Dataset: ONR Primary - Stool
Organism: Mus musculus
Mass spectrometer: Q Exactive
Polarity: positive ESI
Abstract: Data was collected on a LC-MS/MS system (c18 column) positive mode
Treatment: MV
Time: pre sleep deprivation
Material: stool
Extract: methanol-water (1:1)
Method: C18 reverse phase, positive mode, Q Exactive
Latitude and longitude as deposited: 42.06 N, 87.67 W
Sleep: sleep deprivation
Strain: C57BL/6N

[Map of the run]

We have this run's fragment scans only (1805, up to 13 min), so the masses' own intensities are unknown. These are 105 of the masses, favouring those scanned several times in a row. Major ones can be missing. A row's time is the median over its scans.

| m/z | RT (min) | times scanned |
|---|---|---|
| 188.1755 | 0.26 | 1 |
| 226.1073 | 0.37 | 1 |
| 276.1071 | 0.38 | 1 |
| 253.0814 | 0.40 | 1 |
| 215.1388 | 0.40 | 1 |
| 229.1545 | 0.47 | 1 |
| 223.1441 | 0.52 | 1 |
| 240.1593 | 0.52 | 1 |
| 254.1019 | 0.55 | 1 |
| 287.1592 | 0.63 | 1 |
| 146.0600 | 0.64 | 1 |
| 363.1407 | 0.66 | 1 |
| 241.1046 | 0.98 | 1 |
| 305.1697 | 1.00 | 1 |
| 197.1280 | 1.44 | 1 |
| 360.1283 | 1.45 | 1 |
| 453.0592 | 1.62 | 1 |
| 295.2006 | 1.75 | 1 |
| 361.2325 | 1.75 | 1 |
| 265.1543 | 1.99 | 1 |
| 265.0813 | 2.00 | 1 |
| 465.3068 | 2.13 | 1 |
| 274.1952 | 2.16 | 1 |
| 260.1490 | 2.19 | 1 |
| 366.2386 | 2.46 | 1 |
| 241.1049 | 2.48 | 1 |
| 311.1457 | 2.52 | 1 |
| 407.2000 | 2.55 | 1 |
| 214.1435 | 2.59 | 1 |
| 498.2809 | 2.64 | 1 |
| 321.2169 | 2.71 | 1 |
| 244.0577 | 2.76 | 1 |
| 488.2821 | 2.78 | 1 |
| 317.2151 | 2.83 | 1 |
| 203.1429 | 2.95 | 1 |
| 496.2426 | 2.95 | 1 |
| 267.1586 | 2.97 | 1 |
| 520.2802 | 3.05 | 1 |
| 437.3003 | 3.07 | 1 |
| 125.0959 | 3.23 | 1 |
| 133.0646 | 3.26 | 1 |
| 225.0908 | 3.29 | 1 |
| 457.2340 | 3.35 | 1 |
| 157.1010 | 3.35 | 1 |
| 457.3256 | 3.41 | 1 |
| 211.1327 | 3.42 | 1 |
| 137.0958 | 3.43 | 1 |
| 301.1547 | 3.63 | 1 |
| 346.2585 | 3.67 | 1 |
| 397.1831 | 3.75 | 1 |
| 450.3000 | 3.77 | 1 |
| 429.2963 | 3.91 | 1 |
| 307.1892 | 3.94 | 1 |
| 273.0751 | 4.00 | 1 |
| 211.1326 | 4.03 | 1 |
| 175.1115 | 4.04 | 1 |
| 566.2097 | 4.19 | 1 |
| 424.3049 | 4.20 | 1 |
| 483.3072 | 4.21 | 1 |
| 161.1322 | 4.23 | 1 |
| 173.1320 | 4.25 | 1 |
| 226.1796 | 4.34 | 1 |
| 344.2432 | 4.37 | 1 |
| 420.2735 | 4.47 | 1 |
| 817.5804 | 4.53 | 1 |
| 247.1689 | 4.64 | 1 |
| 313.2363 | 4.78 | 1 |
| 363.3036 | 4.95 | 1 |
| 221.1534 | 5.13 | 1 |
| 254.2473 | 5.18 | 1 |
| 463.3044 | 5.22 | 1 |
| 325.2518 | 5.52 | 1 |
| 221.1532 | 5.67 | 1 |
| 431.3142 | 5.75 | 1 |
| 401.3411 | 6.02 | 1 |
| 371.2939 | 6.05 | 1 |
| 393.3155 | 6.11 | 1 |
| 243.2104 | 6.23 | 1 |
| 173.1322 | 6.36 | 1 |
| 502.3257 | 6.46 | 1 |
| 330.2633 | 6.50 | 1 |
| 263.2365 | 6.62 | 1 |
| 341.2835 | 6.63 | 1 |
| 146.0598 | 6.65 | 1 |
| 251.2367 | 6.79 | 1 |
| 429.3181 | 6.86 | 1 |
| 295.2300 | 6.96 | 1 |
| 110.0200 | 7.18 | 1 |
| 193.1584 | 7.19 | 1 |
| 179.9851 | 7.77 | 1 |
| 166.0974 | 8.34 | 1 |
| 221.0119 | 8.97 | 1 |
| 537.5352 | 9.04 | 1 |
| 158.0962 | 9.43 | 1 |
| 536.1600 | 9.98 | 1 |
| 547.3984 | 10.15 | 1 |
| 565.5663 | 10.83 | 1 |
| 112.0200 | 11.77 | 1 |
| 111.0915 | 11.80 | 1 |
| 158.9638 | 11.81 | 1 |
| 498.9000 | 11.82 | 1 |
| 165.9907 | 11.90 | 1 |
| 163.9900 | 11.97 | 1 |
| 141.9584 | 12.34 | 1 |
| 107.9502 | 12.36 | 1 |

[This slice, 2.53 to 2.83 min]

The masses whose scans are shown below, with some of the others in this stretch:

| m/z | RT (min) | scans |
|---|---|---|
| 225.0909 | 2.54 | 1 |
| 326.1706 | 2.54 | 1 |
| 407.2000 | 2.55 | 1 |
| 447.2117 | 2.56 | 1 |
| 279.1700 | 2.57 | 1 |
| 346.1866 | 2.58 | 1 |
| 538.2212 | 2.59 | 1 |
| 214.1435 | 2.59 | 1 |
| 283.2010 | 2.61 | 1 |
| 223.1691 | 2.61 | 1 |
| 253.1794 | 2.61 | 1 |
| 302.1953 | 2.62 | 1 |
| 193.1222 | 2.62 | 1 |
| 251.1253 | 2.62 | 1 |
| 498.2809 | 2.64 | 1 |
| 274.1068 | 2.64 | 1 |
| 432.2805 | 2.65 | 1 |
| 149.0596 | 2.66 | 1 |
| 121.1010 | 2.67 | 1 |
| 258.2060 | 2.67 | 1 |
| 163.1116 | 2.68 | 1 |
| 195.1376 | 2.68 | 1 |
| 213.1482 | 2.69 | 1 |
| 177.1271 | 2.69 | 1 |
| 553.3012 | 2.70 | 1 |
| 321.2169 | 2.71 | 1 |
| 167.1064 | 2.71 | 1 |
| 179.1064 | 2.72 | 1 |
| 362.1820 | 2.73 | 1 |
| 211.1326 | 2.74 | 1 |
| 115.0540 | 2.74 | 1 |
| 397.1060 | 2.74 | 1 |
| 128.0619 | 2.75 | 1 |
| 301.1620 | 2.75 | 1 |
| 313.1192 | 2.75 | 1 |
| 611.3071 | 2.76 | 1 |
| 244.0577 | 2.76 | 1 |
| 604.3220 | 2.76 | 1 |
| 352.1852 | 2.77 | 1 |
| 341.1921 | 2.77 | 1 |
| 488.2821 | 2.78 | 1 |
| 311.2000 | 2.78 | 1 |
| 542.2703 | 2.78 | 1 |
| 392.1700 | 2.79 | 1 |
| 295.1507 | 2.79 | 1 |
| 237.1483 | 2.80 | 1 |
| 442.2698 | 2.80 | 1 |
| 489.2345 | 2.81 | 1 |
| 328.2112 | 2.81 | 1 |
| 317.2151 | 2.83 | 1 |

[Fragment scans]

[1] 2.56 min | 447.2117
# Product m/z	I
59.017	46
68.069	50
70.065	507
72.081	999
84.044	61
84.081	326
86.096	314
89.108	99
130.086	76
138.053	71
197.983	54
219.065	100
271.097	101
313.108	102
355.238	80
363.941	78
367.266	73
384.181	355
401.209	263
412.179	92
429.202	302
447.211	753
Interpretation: Level 4: C23H30N2O7 | [M+H]+.
Peak formulas, by exact mass: 70.065 C4H8N+ | 72.081 C4H10N+ | 84.044 C4H6NO+ | 84.081 C5H10N+ | 86.096 C5H12N+ | 89.108 C4H13N2+ | 130.086 C6H12NO2+ | 219.065 C12H11O4+ | 271.097 C16H15O4+ loss of C7H16N2O3 | 313.108 C21H15NO2+• | 384.181 C22H26NO5+ loss of CH5NO2 | 429.202 C23H29N2O6+ loss of H2O | 447.211 C23H31N2O7+ precursor

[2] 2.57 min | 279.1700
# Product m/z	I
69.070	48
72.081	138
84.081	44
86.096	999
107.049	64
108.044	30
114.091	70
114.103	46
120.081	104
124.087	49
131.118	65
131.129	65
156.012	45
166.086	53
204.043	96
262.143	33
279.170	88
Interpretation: Ion C15H23N2O3+, likely [M+H]+ of C15H22N2O3; structure open. Class: Carboxylic acids and derivatives.
Peak formulas, by exact mass: 69.070 C5H9+ | 72.081 C4H10N+ | 84.081 C5H10N+ loss of C10H13NO3 | 86.096 C5H12N+ loss of C10H11NO3 | 107.049 C7H7O+ loss of C8H16N2O2 | 114.091 C6H12NO+ loss of C9H11NO2 | 120.081 C8H10N+ loss of C7H13NO3 | 131.118 C6H15N2O+ loss of C9H8O2 | 166.086 C9H12NO2+ loss of C6H11NO | 279.170 C15H23N2O3+ precursor
Structure candidates for C15H22N2O3 [M+H]+, most likely first: H-Ile-Phe, CCC(C)C(N)C(=O)NC(Cc1ccccc1)C(=O)O, p=16% | H-Leu-Phe-OH, CC(C)CC(N)C(=O)NC(Cc1ccccc1)C(=O)O, p=12% | none of these, p=72%

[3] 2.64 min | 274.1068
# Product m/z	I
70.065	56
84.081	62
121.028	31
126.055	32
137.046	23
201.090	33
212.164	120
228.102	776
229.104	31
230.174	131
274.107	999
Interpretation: Ion formula C15H16NO4+; adduct and structure open.
Peak formulas, by exact mass: 70.065 C4H8N+ | 84.081 C5H10N+ loss of C10H6O4 | 126.055 C6H8NO2+ loss of C9H8O2 | 201.090 C13H13O2+ loss of C2H3NO2 | 228.102 C14H14NO2+ loss of CH2O2 | 274.107 C15H16NO4+ precursor
Structure candidates for C15H15NO4 [M+H]+, most likely first: 2-[(1,4-dioxonaphthalen-2-yl)amino]-3-methylbutanoic acid, CC(C)C(NC1=CC(=O)c2ccccc2C1=O)C(=O)O, p=8% | Cc1cc(O)cc(=O)n1C(Cc1ccccc1)C(=O)O, p=4% | none of these, p=88%

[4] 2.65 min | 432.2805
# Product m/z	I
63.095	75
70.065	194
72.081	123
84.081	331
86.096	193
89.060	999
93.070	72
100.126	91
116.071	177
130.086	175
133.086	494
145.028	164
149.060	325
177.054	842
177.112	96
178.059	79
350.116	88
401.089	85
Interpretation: Ion formula C18H42NO10+; adduct and structure open.
Peak formulas, by exact mass: 89.060 C4H9O2+ | 93.070 C7H9+ | 133.086 C6H13O3+ | 145.028 C9H5O2+ | 149.060 C9H9O2+ | 177.054 C10H9O3+ | 177.112 C8H17O4+

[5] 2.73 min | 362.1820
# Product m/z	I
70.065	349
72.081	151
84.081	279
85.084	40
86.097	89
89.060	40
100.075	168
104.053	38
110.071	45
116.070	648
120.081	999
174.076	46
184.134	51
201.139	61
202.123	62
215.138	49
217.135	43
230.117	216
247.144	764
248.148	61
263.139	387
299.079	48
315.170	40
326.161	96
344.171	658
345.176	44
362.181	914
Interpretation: Ion C17H24N5O4+; neutral C17H23N5O4, RDBE 9; structure open.
Peak formulas, by exact mass: 70.065 C4H8N+ | 72.081 C4H10N+ | 84.081 C5H10N+ | 86.097 C5H12N+ | 100.075 C5H10NO+ | 110.071 C5H8N3+ | 116.070 C5H10NO2+ | 120.081 C8H10N+ | 174.076 C7H12NO4+ loss of C10H12N4 | 184.134 C10H18NO2+ loss of C7H6N4O2 | 201.139 C13H17N2+ loss of C4H7N3O4 | 202.123 C13H16NO+ loss of C4H8N4O3 | 215.138 C10H19N2O3+ loss of C7H5N3O | 230.117 C14H16NO2+ loss of C3H8N4O2 | 247.144 C14H19N2O2+ loss of C3H5N3O2 | 263.139 C14H19N2O3+ loss of C3H5N3O | 326.161 C17H20N5O2+ loss of 2 H2O | 344.171 C17H22N5O3+ loss of H2O | 362.181 C17H24N5O4+ precursor

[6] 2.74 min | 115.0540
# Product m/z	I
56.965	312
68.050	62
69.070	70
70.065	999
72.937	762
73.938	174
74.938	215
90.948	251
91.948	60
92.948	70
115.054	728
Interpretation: No formula scored well. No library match.

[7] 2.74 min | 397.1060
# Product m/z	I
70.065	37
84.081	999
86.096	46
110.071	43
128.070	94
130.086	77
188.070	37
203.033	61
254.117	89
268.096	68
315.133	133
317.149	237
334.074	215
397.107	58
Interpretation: Mass differences fit SO3 to 317.149. Ranked ion formulas (unconfirmed): C17H21N2O7S+, score 0.86. Top candidate: [M+H]+ of C17H20N2O7S. Under C17H21N2O7S+: peaks explained: 334.074 C16H16NO5S+, 317.149 C17H21N2O4+, 315.133 C17H19N2O4+, 268.096 C16H14NO3+, 254.117 C16H16NO2+, 130.086 C6H12NO2+, 128.070 C6H10NO2+, 86.096 C5H12N+, 84.081 C5H10N+. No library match.

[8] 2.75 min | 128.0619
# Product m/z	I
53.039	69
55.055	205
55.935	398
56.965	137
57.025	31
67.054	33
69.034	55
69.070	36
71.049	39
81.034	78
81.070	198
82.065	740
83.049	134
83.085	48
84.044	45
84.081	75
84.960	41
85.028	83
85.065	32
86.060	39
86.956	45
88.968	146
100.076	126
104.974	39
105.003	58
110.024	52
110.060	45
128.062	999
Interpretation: Likely inorganic or metal-containing ion. A better scan would help confirm this.

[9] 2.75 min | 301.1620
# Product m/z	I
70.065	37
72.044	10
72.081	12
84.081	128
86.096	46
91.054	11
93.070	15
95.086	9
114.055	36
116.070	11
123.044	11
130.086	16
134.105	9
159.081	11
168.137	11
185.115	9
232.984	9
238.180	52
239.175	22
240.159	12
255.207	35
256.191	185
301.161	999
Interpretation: By mass alone: 130.086 C6H12NO2+, 116.070 C5H10NO2+, 114.055 C5H8NO2+, 93.070 C7H9+, 91.054 C7H7+, 86.096 C5H12N+, 84.081 C5H10N+, 72.081 C4H10N+, 72.044 C3H6NO+, 70.065 C4H8N+. No formula scored well. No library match.

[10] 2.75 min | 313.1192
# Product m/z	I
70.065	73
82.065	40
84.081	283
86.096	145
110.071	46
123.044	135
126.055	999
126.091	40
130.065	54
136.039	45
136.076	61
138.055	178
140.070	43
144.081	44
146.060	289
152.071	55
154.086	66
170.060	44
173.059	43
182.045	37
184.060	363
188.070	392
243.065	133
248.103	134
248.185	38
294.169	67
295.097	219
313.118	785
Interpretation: Ion C17H17N2O4+, likely [M+H]+ of C17H16N2O4; structure open.
Peak formulas, by exact mass: 70.065 C4H8N+ | 82.065 C5H8N+ | 84.081 C5H10N+ | 123.044 C7H7O2+ loss of C10H10N2O2 | 126.055 C6H8NO2+ loss of C11H9NO2 | 126.091 C7H12NO+ loss of C10H5NO3 | 130.065 C9H8N+ loss of C8H9NO4 | 136.039 C7H6NO2+ loss of C10H11NO2 | 136.076 C8H10NO+ loss of C9H7NO3 | 138.055 C7H8NO2+ loss of C10H9NO2 | 140.070 C7H10NO2+ loss of C10H7NO2 | 144.081 C10H10N+ loss of C7H7NO4 | 146.060 C9H8NO+ loss of C8H9NO3 | 152.071 C8H10NO2+ loss of C9H7NO2 | 154.086 C8H12NO2+ loss of C9H5NO2 | 170.060 C11H8NO+ loss of C6H9NO3 | 173.059 C11H9O2+ loss of C6H8N2O2 | 184.060 C8H10NO4+ loss of C9H7N | 188.070 C11H10NO2+ loss of C6H7NO2 | 243.065 C14H11O4+ loss of C3H6N2 | 313.118 C17H17N2O4+ precursor
Structure candidates for C17H16N2O4 [M+H]+, most likely first: Calipyridone C, Cc1cc(O)cc(=O)n1C(Cc1c[nH]c2ccccc12)C(=O)O, p=50% | 2-(2,6-dihydroxyanilino)-3-(1H-indol-3-yl)propanoic acid, O=C(O)C(Cc1c[nH]c2ccccc12)Nc1c(O)cccc1O, p=3% | none of these, p=47%

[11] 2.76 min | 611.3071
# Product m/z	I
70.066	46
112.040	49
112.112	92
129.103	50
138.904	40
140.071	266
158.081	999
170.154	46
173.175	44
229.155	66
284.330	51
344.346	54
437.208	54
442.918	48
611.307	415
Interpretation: By mass alone: 158.081 C7H12NO3+, 112.112 C7H14N+. No formula scored well. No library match.

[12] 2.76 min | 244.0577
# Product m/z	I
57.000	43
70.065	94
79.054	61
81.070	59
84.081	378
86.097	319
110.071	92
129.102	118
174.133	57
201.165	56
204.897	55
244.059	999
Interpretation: Best ion formula, uncertain: C11H11NNaO4+. This ion alone may not settle the call.

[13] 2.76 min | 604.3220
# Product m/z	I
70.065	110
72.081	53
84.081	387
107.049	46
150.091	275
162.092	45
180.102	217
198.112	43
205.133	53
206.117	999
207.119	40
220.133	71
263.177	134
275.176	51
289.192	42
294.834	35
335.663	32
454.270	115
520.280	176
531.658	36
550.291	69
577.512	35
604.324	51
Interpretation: Best ion formula, uncertain: C31H46N3O9+.
Peak formulas, by exact mass: 70.065 C4H8N+ | 72.081 C4H10N+ | 84.081 C5H10N+ | 107.049 C7H7O+ | 150.091 C9H12NO+ | 162.092 C10H12NO+ | 180.102 C10H14NO2+ | 198.112 C10H16NO3+ | 205.133 C12H17N2O+ | 206.117 C12H16NO2+ | 220.133 C13H18NO2+ | 275.176 C16H23N2O2+ | 289.192 C17H25N2O2+ | 454.270 C26H36N3O4+ loss of C5H10O5 | 520.280 C30H38N3O5+ | 550.291 C31H40N3O6+ loss of 3 H2O | 604.324 C31H46N3O9+ precursor
Structure candidates for C31H45N3O9 [M+H]+, most likely first: O=C(CCc1ccc(O)cc1)NCCCN(CCCCNCC(=O)C(O)C(O)C(O)CO)C(=O)CCc1ccc(O)cc1 (in silico), p=14% | none of these, p=86%

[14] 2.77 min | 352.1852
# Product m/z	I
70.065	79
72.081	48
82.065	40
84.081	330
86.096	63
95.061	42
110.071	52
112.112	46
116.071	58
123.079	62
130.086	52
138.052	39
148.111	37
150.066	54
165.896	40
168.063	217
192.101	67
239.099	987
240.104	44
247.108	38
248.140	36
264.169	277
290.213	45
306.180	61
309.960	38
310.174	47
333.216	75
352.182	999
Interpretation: Best ion formula, uncertain: C15H27N3NaO5+. A better scan would help confirm this.
Peak formulas, by exact mass: 70.065 C4H8N+ | 72.081 C4H10N+ | 82.065 C5H8N+ | 84.081 C5H10N+ | 86.096 C5H12N+ | 95.061 C5H7N2+ | 110.071 C5H8N3+ | 112.112 C7H14N+ | 116.071 C5H10NO2+ | 130.086 C6H12NO2+ | 150.066 C7H8N3O+ | 168.063 C6H11NNaO3+ loss of C9H16N2O2 | 192.101 C11H14NO2+ | 239.099 C9H16N2NaO4+ loss of C6H11NO | 310.174 C13H25N3NaO4+ loss of C2H2O | 352.182 C15H27N3NaO5+ precursor

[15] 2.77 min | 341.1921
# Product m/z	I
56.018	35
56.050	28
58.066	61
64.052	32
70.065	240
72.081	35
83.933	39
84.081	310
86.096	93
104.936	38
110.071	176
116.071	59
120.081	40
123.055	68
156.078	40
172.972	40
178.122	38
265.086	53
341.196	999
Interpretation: By mass alone: 123.055 C6H7N2O+, 120.081 C8H10N+, 116.071 C5H10NO2+, 110.071 C5H8N3+, 86.096 C5H12N+, 84.081 C5H10N+, 72.081 C4H10N+, 70.065 C4H8N+, 58.066 C3H8N+, 56.050 C3H6N+. Ranked ion formulas (unconfirmed): C14H25N6O4+, score 0.14. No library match.

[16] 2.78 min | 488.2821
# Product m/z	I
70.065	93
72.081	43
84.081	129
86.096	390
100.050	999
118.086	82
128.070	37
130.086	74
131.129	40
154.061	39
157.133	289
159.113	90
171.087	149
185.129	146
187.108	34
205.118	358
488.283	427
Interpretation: By mass alone: 171.087 C6H11N4O2+, 159.113 C7H15N2O2+, 157.133 C8H17N2O+, 130.086 C6H12NO2+, 118.086 C5H12NO2+, 100.050 C3H6N3O+, 86.096 C5H12N+, 84.081 C5H10N+, 70.065 C4H8N+. No formula scored well. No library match.

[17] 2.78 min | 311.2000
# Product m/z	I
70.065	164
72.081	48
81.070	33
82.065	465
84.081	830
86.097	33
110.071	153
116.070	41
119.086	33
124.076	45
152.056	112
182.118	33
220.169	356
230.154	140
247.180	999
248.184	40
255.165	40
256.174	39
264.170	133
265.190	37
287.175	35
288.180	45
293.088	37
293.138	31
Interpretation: By mass alone: 110.071 C5H8N3+, 84.081 C5H10N+, 82.065 C5H8N+, 70.065 C4H8N+. No formula scored well. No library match.

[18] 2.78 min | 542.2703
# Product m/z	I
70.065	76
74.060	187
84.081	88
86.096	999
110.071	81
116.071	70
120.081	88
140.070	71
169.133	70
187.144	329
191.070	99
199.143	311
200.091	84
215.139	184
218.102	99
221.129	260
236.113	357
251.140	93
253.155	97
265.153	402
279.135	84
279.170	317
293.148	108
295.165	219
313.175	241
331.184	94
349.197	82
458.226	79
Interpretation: Ion C25H40N3O10+, likely [M+H]+ of C25H39N3O10; structure open.
Peak formulas, by exact mass: 70.065 C4H8N+ | 74.060 C3H8NO+ | 84.081 C5H10N+ | 86.096 C5H12N+ | 110.071 C5H8N3+ | 116.071 C5H10NO2+ | 120.081 C8H10N+ | 140.070 C7H10NO2+ | 169.133 C9H17N2O+ | 187.144 C9H19N2O2+ | 191.070 C11H11O3+ | 199.143 C10H19N2O2+ | 200.091 C9H14NO4+ | 215.139 C10H19N2O3+ | 218.102 C9H16NO5+ | 221.129 C12H17N2O2+ | 236.113 C9H18NO6+ | 253.155 C13H21N2O3+ | 265.153 C14H21N2O3+ | 279.170 C15H23N2O3+ | 295.165 C15H23N2O4+ | 313.175 C15H25N2O5+ | 349.197 C15H29N2O7+ loss of C10H11NO3
Structure candidates for C25H39N3O10 [M+H]+, most likely first: CC(C)CC(NC(=O)C(NCC(=O)C(O)C(O)C(O)CO)C(C)O)C(=O)NC(Cc1ccccc1)C(=O)O (in silico), p=16% | CCC(C)C(NC(=O)C(NCC(=O)C(O)C(O)C(O)CO)C(C)O)C(=O)NC(Cc1ccccc1)C(=O)O (in silico), p=3% | none of these, p=81%

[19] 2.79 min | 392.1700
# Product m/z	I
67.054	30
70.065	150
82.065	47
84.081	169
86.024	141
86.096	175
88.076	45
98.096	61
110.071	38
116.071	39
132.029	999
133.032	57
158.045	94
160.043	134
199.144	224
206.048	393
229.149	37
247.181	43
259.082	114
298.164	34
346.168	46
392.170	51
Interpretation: By mass alone: 158.045 C6H8NO4+, 98.096 C6H12N+, 86.096 C5H12N+, 86.024 C3H4NO2+, 84.081 C5H10N+, 70.065 C4H8N+. No formula scored well. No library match.

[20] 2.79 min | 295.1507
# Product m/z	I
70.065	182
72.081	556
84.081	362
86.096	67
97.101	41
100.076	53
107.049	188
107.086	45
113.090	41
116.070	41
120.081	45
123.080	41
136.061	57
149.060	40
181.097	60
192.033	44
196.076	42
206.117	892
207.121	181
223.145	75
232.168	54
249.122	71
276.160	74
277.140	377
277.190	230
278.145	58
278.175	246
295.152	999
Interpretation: Mass differences fit H2O to 277.140. By mass alone: 120.081 C8H10N+, 107.086 C8H11+, 100.076 C5H10NO+, 86.096 C5H12N+, 84.081 C5H10N+, 72.081 C4H10N+, 70.065 C4H8N+. No formula scored well. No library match.

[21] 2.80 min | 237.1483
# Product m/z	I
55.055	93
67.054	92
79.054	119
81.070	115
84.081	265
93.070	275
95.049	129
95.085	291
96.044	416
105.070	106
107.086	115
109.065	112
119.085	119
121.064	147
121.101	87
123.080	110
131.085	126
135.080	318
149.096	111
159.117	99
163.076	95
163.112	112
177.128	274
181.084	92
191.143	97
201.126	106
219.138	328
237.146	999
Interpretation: Mass differences fit H2O to 219.138, CH2O2 to 191.143, C2H4O2 to 177.128. By mass alone: 163.112 C11H15O+, 159.117 C12H15+, 149.096 C10H13O+, 135.080 C9H11O+, 131.085 C10H11+, 121.101 C9H13+, 119.085 C9H11+, 109.065 C7H9O+, 107.086 C8H11+, 105.070 C8H9+, 95.085 C7H11+, 95.049 C6H7O+, 93.070 C7H9+, 84.081 C5H10N+, 81.070 C6H9+, 79.054 C6H7+, 67.054 C5H7+, 55.055 C4H7+. No formula scored well. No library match.

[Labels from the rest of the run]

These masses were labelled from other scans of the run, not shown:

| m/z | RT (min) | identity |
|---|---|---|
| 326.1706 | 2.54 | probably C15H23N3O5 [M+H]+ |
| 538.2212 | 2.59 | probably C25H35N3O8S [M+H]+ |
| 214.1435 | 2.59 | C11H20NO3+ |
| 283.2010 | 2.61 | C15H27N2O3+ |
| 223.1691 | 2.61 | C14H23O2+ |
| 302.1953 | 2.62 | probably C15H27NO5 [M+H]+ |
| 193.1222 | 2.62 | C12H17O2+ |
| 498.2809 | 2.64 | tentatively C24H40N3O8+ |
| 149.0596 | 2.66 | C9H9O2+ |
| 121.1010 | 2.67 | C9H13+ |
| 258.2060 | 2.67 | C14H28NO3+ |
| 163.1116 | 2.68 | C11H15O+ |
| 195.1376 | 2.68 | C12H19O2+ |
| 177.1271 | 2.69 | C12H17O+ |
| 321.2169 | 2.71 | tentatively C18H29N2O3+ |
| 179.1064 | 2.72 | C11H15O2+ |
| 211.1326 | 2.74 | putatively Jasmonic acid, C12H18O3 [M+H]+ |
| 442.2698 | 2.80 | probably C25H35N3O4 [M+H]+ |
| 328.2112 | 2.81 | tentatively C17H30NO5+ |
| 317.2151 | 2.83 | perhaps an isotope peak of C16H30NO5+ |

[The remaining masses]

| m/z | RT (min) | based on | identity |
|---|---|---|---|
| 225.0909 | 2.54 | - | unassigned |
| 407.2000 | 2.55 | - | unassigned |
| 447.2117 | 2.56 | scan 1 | probably C23H30N2O7 [M+H]+ |
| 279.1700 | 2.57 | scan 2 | probably C15H22N2O3 [M+H]+ |
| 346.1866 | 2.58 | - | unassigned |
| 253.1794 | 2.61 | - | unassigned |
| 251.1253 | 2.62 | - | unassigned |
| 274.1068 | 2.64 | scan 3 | C15H16NO4+ |
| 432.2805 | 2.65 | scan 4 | C18H42NO10+ |
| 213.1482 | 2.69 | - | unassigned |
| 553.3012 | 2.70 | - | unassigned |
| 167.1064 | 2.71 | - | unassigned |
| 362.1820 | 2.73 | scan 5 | C17H24N5O4+ |
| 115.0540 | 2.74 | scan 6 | unassigned |
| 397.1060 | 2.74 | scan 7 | unassigned |
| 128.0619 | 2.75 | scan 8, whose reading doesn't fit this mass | unassigned |
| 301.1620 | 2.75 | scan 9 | unassigned |
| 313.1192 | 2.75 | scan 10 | probably C17H16N2O4 [M+H]+ |
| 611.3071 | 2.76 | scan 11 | unassigned |
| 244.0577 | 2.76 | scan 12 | tentatively C11H11NNaO4+ |
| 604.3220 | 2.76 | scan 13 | tentatively C31H46N3O9+ |
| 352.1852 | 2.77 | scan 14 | tentatively C15H27N3NaO5+ |
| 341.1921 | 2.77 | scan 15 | unassigned |
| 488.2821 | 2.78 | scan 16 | unassigned |
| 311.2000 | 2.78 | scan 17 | unassigned |
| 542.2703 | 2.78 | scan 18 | probably C25H39N3O10 [M+H]+ |
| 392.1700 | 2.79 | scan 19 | unassigned |
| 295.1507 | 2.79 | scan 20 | unassigned |
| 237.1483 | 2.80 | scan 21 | unassigned |
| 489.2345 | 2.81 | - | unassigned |